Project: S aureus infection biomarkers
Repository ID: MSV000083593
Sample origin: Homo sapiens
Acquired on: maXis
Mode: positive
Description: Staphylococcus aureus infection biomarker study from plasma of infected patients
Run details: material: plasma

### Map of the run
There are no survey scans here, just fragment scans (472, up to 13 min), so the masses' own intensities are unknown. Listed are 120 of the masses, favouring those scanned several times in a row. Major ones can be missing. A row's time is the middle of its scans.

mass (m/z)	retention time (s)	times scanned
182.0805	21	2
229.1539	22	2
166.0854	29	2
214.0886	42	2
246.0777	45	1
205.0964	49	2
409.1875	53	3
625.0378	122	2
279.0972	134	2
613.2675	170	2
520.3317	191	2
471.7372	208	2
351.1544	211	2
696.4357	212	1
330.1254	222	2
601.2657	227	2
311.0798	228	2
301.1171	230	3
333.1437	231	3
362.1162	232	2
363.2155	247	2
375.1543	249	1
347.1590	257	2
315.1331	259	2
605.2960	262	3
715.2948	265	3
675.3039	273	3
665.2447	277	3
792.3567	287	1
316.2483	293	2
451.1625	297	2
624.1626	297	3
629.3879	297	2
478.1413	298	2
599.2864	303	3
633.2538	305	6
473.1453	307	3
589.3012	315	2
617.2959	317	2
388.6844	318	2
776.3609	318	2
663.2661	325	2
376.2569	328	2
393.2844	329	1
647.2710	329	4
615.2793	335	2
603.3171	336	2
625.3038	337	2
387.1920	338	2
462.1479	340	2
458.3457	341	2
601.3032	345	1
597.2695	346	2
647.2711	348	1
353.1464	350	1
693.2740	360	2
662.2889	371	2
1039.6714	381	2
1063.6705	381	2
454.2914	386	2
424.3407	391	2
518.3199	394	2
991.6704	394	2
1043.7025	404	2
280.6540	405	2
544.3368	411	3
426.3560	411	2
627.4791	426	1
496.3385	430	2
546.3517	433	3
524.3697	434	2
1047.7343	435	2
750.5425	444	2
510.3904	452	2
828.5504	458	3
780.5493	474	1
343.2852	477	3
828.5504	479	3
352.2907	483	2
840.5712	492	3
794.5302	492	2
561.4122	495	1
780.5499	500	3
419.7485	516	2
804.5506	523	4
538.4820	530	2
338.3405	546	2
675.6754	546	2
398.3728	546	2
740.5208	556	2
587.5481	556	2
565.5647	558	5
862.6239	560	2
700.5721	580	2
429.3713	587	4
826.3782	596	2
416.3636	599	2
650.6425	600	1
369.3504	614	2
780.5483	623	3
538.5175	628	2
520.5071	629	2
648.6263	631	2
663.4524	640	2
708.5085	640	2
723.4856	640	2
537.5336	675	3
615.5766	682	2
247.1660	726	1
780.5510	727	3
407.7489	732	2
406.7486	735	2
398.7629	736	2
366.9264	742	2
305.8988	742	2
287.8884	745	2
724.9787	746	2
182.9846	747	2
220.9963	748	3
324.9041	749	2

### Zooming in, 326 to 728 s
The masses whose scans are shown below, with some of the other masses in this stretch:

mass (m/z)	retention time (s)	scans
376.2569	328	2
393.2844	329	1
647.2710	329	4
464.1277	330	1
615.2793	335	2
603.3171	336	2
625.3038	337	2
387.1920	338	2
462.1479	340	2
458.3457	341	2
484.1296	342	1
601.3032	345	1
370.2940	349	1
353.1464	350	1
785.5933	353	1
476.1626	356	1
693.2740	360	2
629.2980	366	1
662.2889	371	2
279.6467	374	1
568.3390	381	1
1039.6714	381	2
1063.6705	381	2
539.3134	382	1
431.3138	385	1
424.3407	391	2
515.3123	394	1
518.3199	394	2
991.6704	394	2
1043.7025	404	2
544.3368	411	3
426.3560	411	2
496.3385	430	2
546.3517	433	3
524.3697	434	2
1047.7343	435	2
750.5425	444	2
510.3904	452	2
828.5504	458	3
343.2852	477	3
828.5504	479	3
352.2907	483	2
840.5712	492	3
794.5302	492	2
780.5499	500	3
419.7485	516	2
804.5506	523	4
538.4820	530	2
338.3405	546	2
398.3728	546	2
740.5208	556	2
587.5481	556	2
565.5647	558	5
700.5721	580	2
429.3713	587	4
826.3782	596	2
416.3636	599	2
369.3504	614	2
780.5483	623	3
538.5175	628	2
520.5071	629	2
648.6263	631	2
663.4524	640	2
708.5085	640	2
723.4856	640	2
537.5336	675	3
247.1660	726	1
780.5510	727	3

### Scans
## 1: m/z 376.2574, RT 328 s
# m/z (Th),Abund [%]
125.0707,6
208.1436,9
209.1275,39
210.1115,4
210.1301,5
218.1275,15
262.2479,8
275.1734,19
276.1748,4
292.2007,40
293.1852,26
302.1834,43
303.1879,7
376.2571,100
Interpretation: [M+H]+ of C21H33N3O3, probably CC(C)(C)C(=O)Nc1cc(NC(=O)C(C)(C)C)cc(NC(=O)C(C)(C)C)c1. Likely class: Benzene and substituted derivatives.
Peak formulas, by exact mass:
  125.0707 = C6H9N2O+
  208.1436 = C11H18N3O+
  209.1275 = C11H17N2O2+
  210.1115 = C11H16NO3+
  218.1275 = C12H16N3O+
  275.1734 = C16H23N2O2+ from *c1cc(NC(=O)C(C)(C)C)cc(NC(=O)C(C)(C)C)c1
  292.2007 = C16H26N3O2+ from *Nc1cc(NC(=O)C(C)(C)C)cc(NC(=O)C(C)(C)C)c1
  293.1852 = C16H25N2O3+
  302.1834 = C17H24N3O2+
  376.2571 = C21H34N3O3+ (precursor)
Structure candidates for C21H33N3O3 [M+H]+, most likely first:
  CC(C)(C)C(=O)Nc1cc(NC(=O)C(C)(C)C)cc(NC(=O)C(C)(C)C)c1 0.71
  something else 0.29

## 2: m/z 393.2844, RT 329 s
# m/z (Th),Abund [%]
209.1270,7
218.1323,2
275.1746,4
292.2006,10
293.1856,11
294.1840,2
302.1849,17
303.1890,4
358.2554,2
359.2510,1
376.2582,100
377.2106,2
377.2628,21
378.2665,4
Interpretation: Comes out with scan 1, and the two masses fit one molecule, C21H33N3O3, as [M+H]+ there and [M+NH4]+ here. Tentatively CC(C)(C)C(=O)Nc1cc(NC(=O)C(C)(C)C)cc(NC(=O)C(C)(C)C)c1 (C21H33N3O3, [M+NH4]+). Likely class: Benzene and substituted derivatives.
Peak formulas, by exact mass:
  209.1270 = C11H17N2O2+
  292.2006 = C16H26N3O2+
  293.1856 = C16H25N2O3+
  302.1849 = C19H26O3+•
  376.2582 = C21H34N3O3+
Structure candidates for C21H33N3O3 [M+NH4]+, most likely first:
  CC(C)(C)C(=O)Nc1cc(NC(=O)C(C)(C)C)cc(NC(=O)C(C)(C)C)c1 0.67
  N-[3,5-bis(2-methylbutanoylamino)phenyl]-2-methylbutanamide, CCC(C)C(=O)Nc1cc(NC(=O)C(C)CC)cc(NC(=O)C(C)CC)c1 0.05
  something else 0.28

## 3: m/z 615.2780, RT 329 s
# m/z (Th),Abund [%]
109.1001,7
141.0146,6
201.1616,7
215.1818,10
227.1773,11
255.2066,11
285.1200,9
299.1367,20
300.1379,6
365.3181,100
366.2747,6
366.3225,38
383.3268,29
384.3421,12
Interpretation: Tentative composition C34H39N4O7+. This scan alone may not settle the call. Some main peaks are unassigned, so the spectrum may be mixed.

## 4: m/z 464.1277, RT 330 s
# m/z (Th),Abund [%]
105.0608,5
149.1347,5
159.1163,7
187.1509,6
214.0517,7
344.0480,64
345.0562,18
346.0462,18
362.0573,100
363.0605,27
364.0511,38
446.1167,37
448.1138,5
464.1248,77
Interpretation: C23H24ClFNO6+; most likely C23H23ClFNO6 as [M+H]+. No structure assigned. Likely class: Quinolines and derivatives.
Peak formulas, by exact mass:
  344.0480 = C18H12ClFNO3+
  345.0562 = C18H13ClFNO3+•
  364.0511 = C21H12ClFNO2+
  464.1248 = C23H24ClFNO6+ (precursor)
Structure candidates for C23H23ClFNO6 [M+H]+, most likely first:
  COc1cc2c(cc1Cc1cccc(Cl)c1F)c(=O)c(C(=O)O)cn2C(CO)C(C)CO (in silico) 0.18
  COc1cc(Cc2cccc(Cl)c2F)c2c(c1)N(C(CO)C(C)C)C(=O)C(C(=O)O)C2=O 0.03
  something else 0.79

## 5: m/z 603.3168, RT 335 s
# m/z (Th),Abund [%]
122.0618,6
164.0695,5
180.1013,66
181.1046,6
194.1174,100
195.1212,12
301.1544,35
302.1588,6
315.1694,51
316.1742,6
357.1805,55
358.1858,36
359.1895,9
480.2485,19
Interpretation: C34H43N4O6+; most likely C34H42N4O6 as [M+H]+. No structure assigned.
Peak formulas, by exact mass:
  164.0695 = C9H10NO2+
  180.1013 = C10H14NO2+
  194.1174 = C11H16NO2+
  301.1544 = C17H21N2O3+
  315.1694 = C18H23N2O3+
  357.1805 = C20H25N2O4+
  358.1858 = C20H26N2O4+•
Structure candidates for C34H42N4O6 [M+H]+, most likely first:
  C=CC1=C(C)C(Cc2[nH]c(Cc3[nH]c(CC4NC(=O)C(C)=C4C=C)c(C)c3CCC(=O)O)c(CCC(=O)OC)c2C)NC1=O (in silico) 0.06
  C=CC1=C(C)C(Cc2[nH]c(Cc3[nH]c(CC4NC(=O)C(C)=C4C=C)c(C)c3CCC(=O)OC)c(CCC(=O)O)c2C)NC1=O (in silico) 0.05
  C=CC1=C(C)C(Cc2[nH]c(Cc3[nH]c(CC4NC(=O)C(C=C)=C4C)c(C)c3CCC(=O)OC)c(CCC(=O)O)c2C)NC1=O (in silico) 0.03
  something else 0.86

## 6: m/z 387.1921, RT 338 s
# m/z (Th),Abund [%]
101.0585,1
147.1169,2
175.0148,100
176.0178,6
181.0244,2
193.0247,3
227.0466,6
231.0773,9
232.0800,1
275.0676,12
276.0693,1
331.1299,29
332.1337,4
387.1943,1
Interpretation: Tentative composition C19H32O6P+.
Peak formulas, by exact mass:
  175.0148 = C6H8O4P+
  227.0466 = C10H12O4P+
  231.0773 = C10H16O4P+
  275.0676 = C11H16O6P+
  331.1299 = C15H24O6P+
  387.1943 = C19H32O6P+ (precursor)
Structure candidates for C19H31O6P [M+H]+, most likely first:
  CC(C)(C)c1ccc(OP2(=O)OCC(CO)(CO)CO2)c(C(C)(C)C)c1 (in silico) 0.18
  something else 0.82

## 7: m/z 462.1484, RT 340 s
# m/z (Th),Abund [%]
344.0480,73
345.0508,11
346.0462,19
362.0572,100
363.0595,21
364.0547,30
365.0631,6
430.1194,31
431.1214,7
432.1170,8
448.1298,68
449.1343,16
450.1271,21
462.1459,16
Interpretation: C24H26ClFNO5+; most likely C24H25ClFNO5 as [M+H]+. No structure assigned.
Peak formulas, by exact mass:
  344.0480 = C18H12ClFNO3+
  346.0462 = C17H13ClNO5+
  362.0572 = C18H14ClFNO4+
  430.1194 = C23H22ClFNO4+
  448.1298 = C23H24ClFNO5+
  462.1459 = C24H26ClFNO5+ (precursor)
Structure candidates for C24H25ClFNO5 [M+H]+, most likely first:
  COC(=O)c1cn(C(CO)C(C)C)c2cc(OC)c(Cc3cccc(Cl)c3F)cc2c1=O 0.18
  something else 0.82

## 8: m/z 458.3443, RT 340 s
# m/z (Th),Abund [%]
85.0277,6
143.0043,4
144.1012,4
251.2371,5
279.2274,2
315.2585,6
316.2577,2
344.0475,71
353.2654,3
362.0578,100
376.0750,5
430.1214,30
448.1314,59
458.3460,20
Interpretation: Tentative composition C25H48NO6+. This scan alone may not settle the call. Some main peaks are unassigned, so the spectrum may be mixed.

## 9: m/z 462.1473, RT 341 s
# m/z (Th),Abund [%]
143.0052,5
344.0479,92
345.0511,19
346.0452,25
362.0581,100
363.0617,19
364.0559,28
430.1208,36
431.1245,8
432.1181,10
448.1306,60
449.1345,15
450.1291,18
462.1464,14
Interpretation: C24H26ClFNO5+; most likely C24H25ClFNO5 as [M+H]+. No structure assigned. Likely class: Quinolines and derivatives.
Peak formulas, by exact mass:
  143.0052 = C7H5ClF+
  344.0479 = C18H12ClFNO3+
  346.0452 = C17H13ClNO5+
  362.0581 = C18H14ClFNO4+
  430.1208 = C23H22ClFNO4+
  448.1306 = C23H24ClFNO5+
  462.1464 = C24H26ClFNO5+ (precursor)
Structure candidates for C24H25ClFNO5 [M+H]+, most likely first:
  COC(=O)c1cn(C(CO)C(C)C)c2cc(OC)c(Cc3cccc(Cl)c3F)cc2c1=O 0.18
  something else 0.82

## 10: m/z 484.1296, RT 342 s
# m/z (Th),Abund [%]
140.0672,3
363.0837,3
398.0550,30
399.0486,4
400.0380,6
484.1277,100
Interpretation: Comes out with scan 7, and together they fit one molecule, C24H25ClFNO5, as [M+H]+ there and [M+Na]+ here. That would make the ion C24H25ClFNNaO5+.
Peak formulas, by exact mass:
  140.0672 = C5H11NNaO2+
  484.1277 = C24H25ClFNNaO5+ (precursor)

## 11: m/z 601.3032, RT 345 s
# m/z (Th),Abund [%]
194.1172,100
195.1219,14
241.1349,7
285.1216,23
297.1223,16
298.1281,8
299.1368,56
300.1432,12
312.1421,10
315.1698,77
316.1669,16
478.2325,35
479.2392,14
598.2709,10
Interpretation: C34H41N4O6+; most likely C34H40N4O6 as [M+H]+. No structure assigned.
Peak formulas, by exact mass:
  194.1172 = C11H16NO2+
  285.1216 = C16H17N2O3+
  297.1223 = C17H17N2O3+
  298.1281 = C14H20NO6+
  299.1368 = C17H19N2O3+
  300.1432 = C14H22NO6+
  312.1421 = C15H22NO6+
  315.1698 = C18H23N2O3+
  316.1669 = C22H22NO+

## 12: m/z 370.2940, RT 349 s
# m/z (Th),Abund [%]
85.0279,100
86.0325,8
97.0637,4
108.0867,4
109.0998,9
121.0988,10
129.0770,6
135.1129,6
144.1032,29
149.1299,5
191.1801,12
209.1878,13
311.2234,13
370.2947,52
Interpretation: Tentatively the lipid CAR 14:1 (C21H40NO4, [M]+). This scan alone may not settle the call.
Peak formulas, by exact mass:
  85.0279 = C4H5O2+
  109.0998 = C8H13+
  209.1878 = C14H25O+
  370.2947 = C21H40NO4+ (precursor)

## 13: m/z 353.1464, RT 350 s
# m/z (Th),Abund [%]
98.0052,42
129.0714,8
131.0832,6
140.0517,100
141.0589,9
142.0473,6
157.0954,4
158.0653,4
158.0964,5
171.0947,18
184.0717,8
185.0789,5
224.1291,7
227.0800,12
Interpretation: Tentative composition C16H25N4OS2+.
Peak formulas, by exact mass:
  98.0052 = C4H4NS+
  140.0517 = C7H10NS+
  158.0964 = C11H12N+
  171.0947 = C8H15N2S+

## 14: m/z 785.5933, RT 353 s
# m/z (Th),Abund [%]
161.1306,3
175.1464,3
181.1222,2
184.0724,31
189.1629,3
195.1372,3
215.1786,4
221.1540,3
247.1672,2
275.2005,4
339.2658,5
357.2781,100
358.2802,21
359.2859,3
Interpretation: [2M+H]+ of ChenoDeoxyCholic acid (C24H40O4); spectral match. CC(CCC(=O)O)C1CCC2C3C(O)CC4CC(O)CCC4(C)C3CCC12C The isomer Hyodeoxycholic acid (CC(CCC(=O)O)C1CCC2C3CC(O)C4CC(O)CCC4(C)C3CCC12C) fits about as well. Class: Steroids and steroid derivatives.
Peak formulas, by exact mass:
  161.1306 = C12H17+
  175.1464 = C13H19+
  181.1222 = C11H17O2+
  189.1629 = C14H21+
  195.1372 = C12H19O2+
  215.1786 = C16H23+
  247.1672 = C16H23O2+
  275.2005 = C18H27O2+
  339.2658 = C24H35O+
  357.2781 = C24H37O2+

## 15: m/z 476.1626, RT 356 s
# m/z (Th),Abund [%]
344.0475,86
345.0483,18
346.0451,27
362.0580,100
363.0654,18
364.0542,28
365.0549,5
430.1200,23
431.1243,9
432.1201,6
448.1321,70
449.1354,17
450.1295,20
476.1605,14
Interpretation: Tentatively CCOC(=O)c1cn(C(CO)C(C)C)c2cc(OC)c(Cc3cccc(Cl)c3F)cc2c1=O (C25H27ClFNO5, [M+H]+). Likely class: Quinolines and derivatives.
Peak formulas, by exact mass:
  344.0475 = C18H12ClFNO3+
  346.0451 = C17H13ClNO5+
  362.0580 = C18H14ClFNO4+
  363.0654 = C18H15ClFNO4+•
  430.1200 = C23H22ClFNO4+
  448.1321 = C23H24ClFNO5+
  476.1605 = C25H28ClFNO5+ (precursor)
Structure candidates for C25H27ClFNO5 [M+H]+, most likely first:
  CCOC(=O)c1cn(C(CO)C(C)C)c2cc(OC)c(Cc3cccc(Cl)c3F)cc2c1=O 0.54
  CCOC(=O)c1cc(C(CO)C(C)C)c2cc(OC)c(Cc3cccc(Cl)c3F)cn2c1=O 0.05
  something else 0.41

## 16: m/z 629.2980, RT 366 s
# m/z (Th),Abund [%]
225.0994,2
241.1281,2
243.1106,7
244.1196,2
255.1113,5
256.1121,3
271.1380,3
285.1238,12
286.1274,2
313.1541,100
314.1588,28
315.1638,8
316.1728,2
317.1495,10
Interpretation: Tentative composition C35H41N4O7+. Likely class: Tetrapyrroles and derivatives.
Peak formulas, by exact mass:
  243.1106 = C14H15N2O2+
  255.1113 = C15H15N2O2+
  285.1238 = C19H15N3+•
  313.1541 = C18H21N2O3+
  317.1495 = C17H21N2O4+

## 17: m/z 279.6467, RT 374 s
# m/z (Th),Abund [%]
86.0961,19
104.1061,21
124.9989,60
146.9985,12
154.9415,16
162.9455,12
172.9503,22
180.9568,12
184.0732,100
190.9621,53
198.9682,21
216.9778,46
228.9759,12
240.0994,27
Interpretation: No confident formula. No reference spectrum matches.

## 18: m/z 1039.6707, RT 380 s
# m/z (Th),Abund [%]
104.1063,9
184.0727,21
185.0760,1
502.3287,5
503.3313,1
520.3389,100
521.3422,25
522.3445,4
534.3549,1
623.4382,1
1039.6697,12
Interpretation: Tentative composition C52H101N2O14P2+. Some main peaks are unassigned, so the spectrum may be mixed.

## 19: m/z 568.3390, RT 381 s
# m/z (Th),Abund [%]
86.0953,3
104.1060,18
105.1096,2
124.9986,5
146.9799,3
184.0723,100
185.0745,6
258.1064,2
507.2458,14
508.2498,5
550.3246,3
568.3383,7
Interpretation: Probably LPC 22:6, C30H50NO7P, as [M+H]+.
Peak formulas, by exact mass:
  104.1060 = C5H14NO+
  124.9986 = C2H6O4P+
  184.0723 = C5H15NO4P+
  568.3383 = C30H51NO7P+ (precursor)

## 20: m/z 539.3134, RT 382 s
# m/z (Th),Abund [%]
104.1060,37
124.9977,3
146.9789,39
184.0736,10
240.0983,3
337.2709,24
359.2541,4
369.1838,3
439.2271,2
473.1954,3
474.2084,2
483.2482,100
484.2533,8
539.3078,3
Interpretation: Losses from the precursor: C4H8 to 483.2482. Fragments with one fitting formula: 104.1060 C5H14NO+. No confident formula. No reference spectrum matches.

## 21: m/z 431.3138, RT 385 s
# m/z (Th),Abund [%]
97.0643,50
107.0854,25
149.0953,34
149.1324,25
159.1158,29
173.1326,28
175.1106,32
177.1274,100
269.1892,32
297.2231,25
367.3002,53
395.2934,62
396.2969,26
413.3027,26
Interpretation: [M+H]+ of C27H42O4, probably CC(CCCC(C)C1CCC2C3C(O)CC4=CC(=O)CCC4(C)C3CCC12C)C(=O)O. Likely class: Steroids and steroid derivatives.
Peak formulas, by exact mass:
  97.0643 = C6H9O+
  107.0854 = C8H11+
  149.0953 = C10H13O+
  149.1324 = C11H17+
  159.1158 = C12H15+
  175.1106 = C12H15O+
  177.1274 = C12H17O+
  269.1892 = C19H25O+
  395.2934 = C27H39O2+
  413.3027 = C27H41O3+
Structure candidates for C27H42O4 [M+H]+, most likely first:
  CC(CCCC(C)C1CCC2C3C(O)CC4=CC(=O)CCC4(C)C3CCC12C)C(=O)O 0.82
  CC(CCCC(C)C1CCC2C3CCC4=CC(=O)C(O)CC4(C)C3CCC12C)C(=O)O 0.07
  something else 0.11

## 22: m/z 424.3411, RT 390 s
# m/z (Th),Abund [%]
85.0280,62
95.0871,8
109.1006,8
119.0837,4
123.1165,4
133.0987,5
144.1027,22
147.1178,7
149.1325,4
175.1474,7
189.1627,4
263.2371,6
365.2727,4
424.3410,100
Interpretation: Lipid CAR 18:2 (C25H46NO4, [M]+); chains and positions are not fixed.
Peak formulas, by exact mass:
  85.0280 = C4H5O2+
  109.1006 = C8H13+
  123.1165 = C9H15+
  149.1325 = C11H17+
  175.1474 = C13H19+
  189.1627 = C14H21+
  424.3410 = C25H46NO4+ (precursor)

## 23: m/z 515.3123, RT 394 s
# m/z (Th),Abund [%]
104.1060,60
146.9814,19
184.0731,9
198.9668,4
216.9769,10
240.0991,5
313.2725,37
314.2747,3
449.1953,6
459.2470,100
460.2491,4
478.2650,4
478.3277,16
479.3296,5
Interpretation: Losses from the precursor: C4H8 to 459.2470. Fragments with one fitting formula: 104.1060 C5H14NO+. No confident formula. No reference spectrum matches.

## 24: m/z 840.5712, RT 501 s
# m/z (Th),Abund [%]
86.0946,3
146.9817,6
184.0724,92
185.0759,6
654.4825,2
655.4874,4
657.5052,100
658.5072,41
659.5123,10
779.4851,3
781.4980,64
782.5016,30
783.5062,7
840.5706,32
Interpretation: The ion is C44H84NNaO10P+.
Peak formulas, by exact mass:
  146.9817 = C2H5NaO4P+
  781.4980 = C41H75NaO10P+
  840.5706 = C44H84NNaO10P+ (precursor)

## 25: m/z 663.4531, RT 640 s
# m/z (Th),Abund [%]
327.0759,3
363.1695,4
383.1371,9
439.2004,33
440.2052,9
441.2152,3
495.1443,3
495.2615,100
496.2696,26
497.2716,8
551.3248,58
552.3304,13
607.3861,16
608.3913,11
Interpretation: The ion is C42H64O4P+. Likely class: Organic phosphoric acids and derivatives.
Peak formulas, by exact mass:
  383.1371 = C22H24O4P+
  439.2004 = C26H32O4P+
  495.2615 = C30H40O4P+
  496.2696 = C30H41O4P+•
  551.3248 = C34H48O4P+
  607.3861 = C38H56O4P+

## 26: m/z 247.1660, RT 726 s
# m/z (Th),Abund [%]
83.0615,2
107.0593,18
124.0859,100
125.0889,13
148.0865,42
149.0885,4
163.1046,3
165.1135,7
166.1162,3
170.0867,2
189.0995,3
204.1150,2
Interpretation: Tentative composition C12H19N6+.
Peak formulas, by exact mass:
  107.0593 = C6H7N2+
  124.0859 = C6H10N3+
  148.0865 = C8H10N3+
  165.1135 = C8H13N4+

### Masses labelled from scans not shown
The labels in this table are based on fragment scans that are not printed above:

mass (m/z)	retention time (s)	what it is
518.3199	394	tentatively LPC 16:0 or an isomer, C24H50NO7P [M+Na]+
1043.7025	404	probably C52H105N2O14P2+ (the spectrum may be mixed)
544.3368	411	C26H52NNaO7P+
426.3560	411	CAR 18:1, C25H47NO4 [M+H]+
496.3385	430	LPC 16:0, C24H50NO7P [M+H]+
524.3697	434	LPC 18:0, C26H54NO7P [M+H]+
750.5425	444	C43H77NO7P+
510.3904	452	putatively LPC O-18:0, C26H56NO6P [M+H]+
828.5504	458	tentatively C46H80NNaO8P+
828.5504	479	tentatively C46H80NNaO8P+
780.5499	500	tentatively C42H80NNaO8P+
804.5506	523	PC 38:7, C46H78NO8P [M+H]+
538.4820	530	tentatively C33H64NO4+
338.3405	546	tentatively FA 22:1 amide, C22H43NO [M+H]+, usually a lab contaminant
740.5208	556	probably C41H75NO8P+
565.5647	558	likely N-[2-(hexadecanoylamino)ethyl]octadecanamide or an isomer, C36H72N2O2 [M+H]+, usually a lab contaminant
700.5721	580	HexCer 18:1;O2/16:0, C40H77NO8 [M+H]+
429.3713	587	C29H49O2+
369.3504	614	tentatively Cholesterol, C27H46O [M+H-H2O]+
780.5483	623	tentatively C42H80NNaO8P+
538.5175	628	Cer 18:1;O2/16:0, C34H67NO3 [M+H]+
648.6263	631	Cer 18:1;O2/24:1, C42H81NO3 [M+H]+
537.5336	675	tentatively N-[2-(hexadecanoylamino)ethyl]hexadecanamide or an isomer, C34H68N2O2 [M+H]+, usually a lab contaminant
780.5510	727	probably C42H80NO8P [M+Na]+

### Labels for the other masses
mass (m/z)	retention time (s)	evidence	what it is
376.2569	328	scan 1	likely CC(C)(C)C(=O)Nc1cc(NC(=O)C(C)(C)C)cc(NC(=O)C(C)(C)C)c1, C21H33N3O3 [M+H]+, usually a lab contaminant
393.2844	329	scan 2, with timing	probably [M+NH4]+ of the molecule that gives 376.2569 (C21H33N3O3), usually a lab contaminant
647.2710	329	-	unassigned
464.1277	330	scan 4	probably C23H23ClFNO6 [M+H]+
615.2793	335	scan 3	tentatively C34H39N4O7+ (the spectrum may be mixed)
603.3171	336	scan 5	probably C34H42N4O6 [M+H]+
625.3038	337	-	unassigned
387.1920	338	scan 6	tentatively C19H32O6P+
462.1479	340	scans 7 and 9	probably C24H25ClFNO5 [M+H]+
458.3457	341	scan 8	tentatively C25H48NO6+ (the spectrum may be mixed)
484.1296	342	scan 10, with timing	probably [M+Na]+ of the molecule that gives 462.1479 (C24H25ClFNO5)
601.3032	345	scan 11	probably C34H40N4O6 [M+H]+
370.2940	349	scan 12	tentatively CAR 14:1, C21H40NO4 [M]+
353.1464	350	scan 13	tentatively C16H25N4OS2+
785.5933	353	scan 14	putatively ChenoDeoxyCholic acid or an isomer, C24H40O4 [2M+H]+
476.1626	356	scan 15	tentatively CCOC(=O)c1cn(C(CO)C(C)C)c2cc(OC)c(Cc3cccc(Cl)c3F)cc2c1=O, C25H27ClFNO5 [M+H]+
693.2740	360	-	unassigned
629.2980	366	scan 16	tentatively C35H41N4O7+
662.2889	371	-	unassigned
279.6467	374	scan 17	unassigned
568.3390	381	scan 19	likely LPC 22:6, C30H50NO7P [M+H]+
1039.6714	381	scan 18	tentatively C52H101N2O14P2+ (the spectrum may be mixed)
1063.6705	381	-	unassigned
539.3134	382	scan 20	unassigned
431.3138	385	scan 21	likely CC(CCCC(C)C1CCC2C3C(O)CC4=CC(=O)CCC4(C)C3CCC12C)C(=O)O, C27H42O4 [M+H]+
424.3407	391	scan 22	CAR 18:2, C25H46NO4 [M]+
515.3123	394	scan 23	unassigned
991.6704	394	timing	probably [2M+H]+ of the molecule that gives 518.3199 (tentatively LPC 16:0 or an isomer)
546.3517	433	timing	probably [M+Na]+ of the molecule that gives 524.3697 (LPC 18:0)
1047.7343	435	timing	probably [2M+H]+ of the molecule that gives 524.3697 (LPC 18:0)
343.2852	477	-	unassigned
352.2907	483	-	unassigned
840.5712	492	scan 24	C44H84NNaO10P+
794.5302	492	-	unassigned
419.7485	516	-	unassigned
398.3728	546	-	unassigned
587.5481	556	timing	probably [M+Na]+ of the molecule that gives 565.5647 (likely N-[2-(hexadecanoylamino)ethyl]octadecanamide or an isomer), usually a lab contaminant
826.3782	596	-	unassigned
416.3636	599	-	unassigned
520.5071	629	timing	probably [M+H-H2O]+ of the molecule that gives 538.5175 (Cer 18:1;O2/16:0)
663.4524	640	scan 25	C42H64O4P+
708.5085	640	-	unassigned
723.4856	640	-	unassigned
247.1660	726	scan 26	tentatively C12H19N6+

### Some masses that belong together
- At 328 s, 2 masses probably come from one molecule, likely CC(C)(C)C(=O)Nc1cc(NC(=O)C(C)(C)C)cc(NC(=O)C(C)(C)C)c1 (C21H33N3O3), usually a lab contaminant: 376.2569 [M+H]+ and 393.2844 [M+NH4]+.
- At 340 s, 2 masses probably come from one molecule, C24H25ClFNO5: 462.1479 [M+H]+ and 484.1296 [M+Na]+.
- At 394 s, 2 masses probably come from one molecule, tentatively LPC 16:0 or an isomer (C24H50NO7P): 518.3199 [M+Na]+ and 991.6704 [2M+H]+.
- At 434 s, 3 masses probably come from one molecule, LPC 18:0 (C26H54NO7P): 524.3697 [M+H]+, 546.3517 [M+Na]+ and 1047.7343 [2M+H]+.
- At 558 s, 2 masses probably come from one molecule, likely N-[2-(hexadecanoylamino)ethyl]octadecanamide or an isomer (C36H72N2O2), usually a lab contaminant: 565.5647 [M+H]+ and 587.5481 [M+Na]+.
- At 628 s, 2 masses probably come from one molecule, Cer 18:1;O2/16:0 (C34H67NO3): 538.5175 [M+H]+ and 520.5071 [M+H-H2O]+.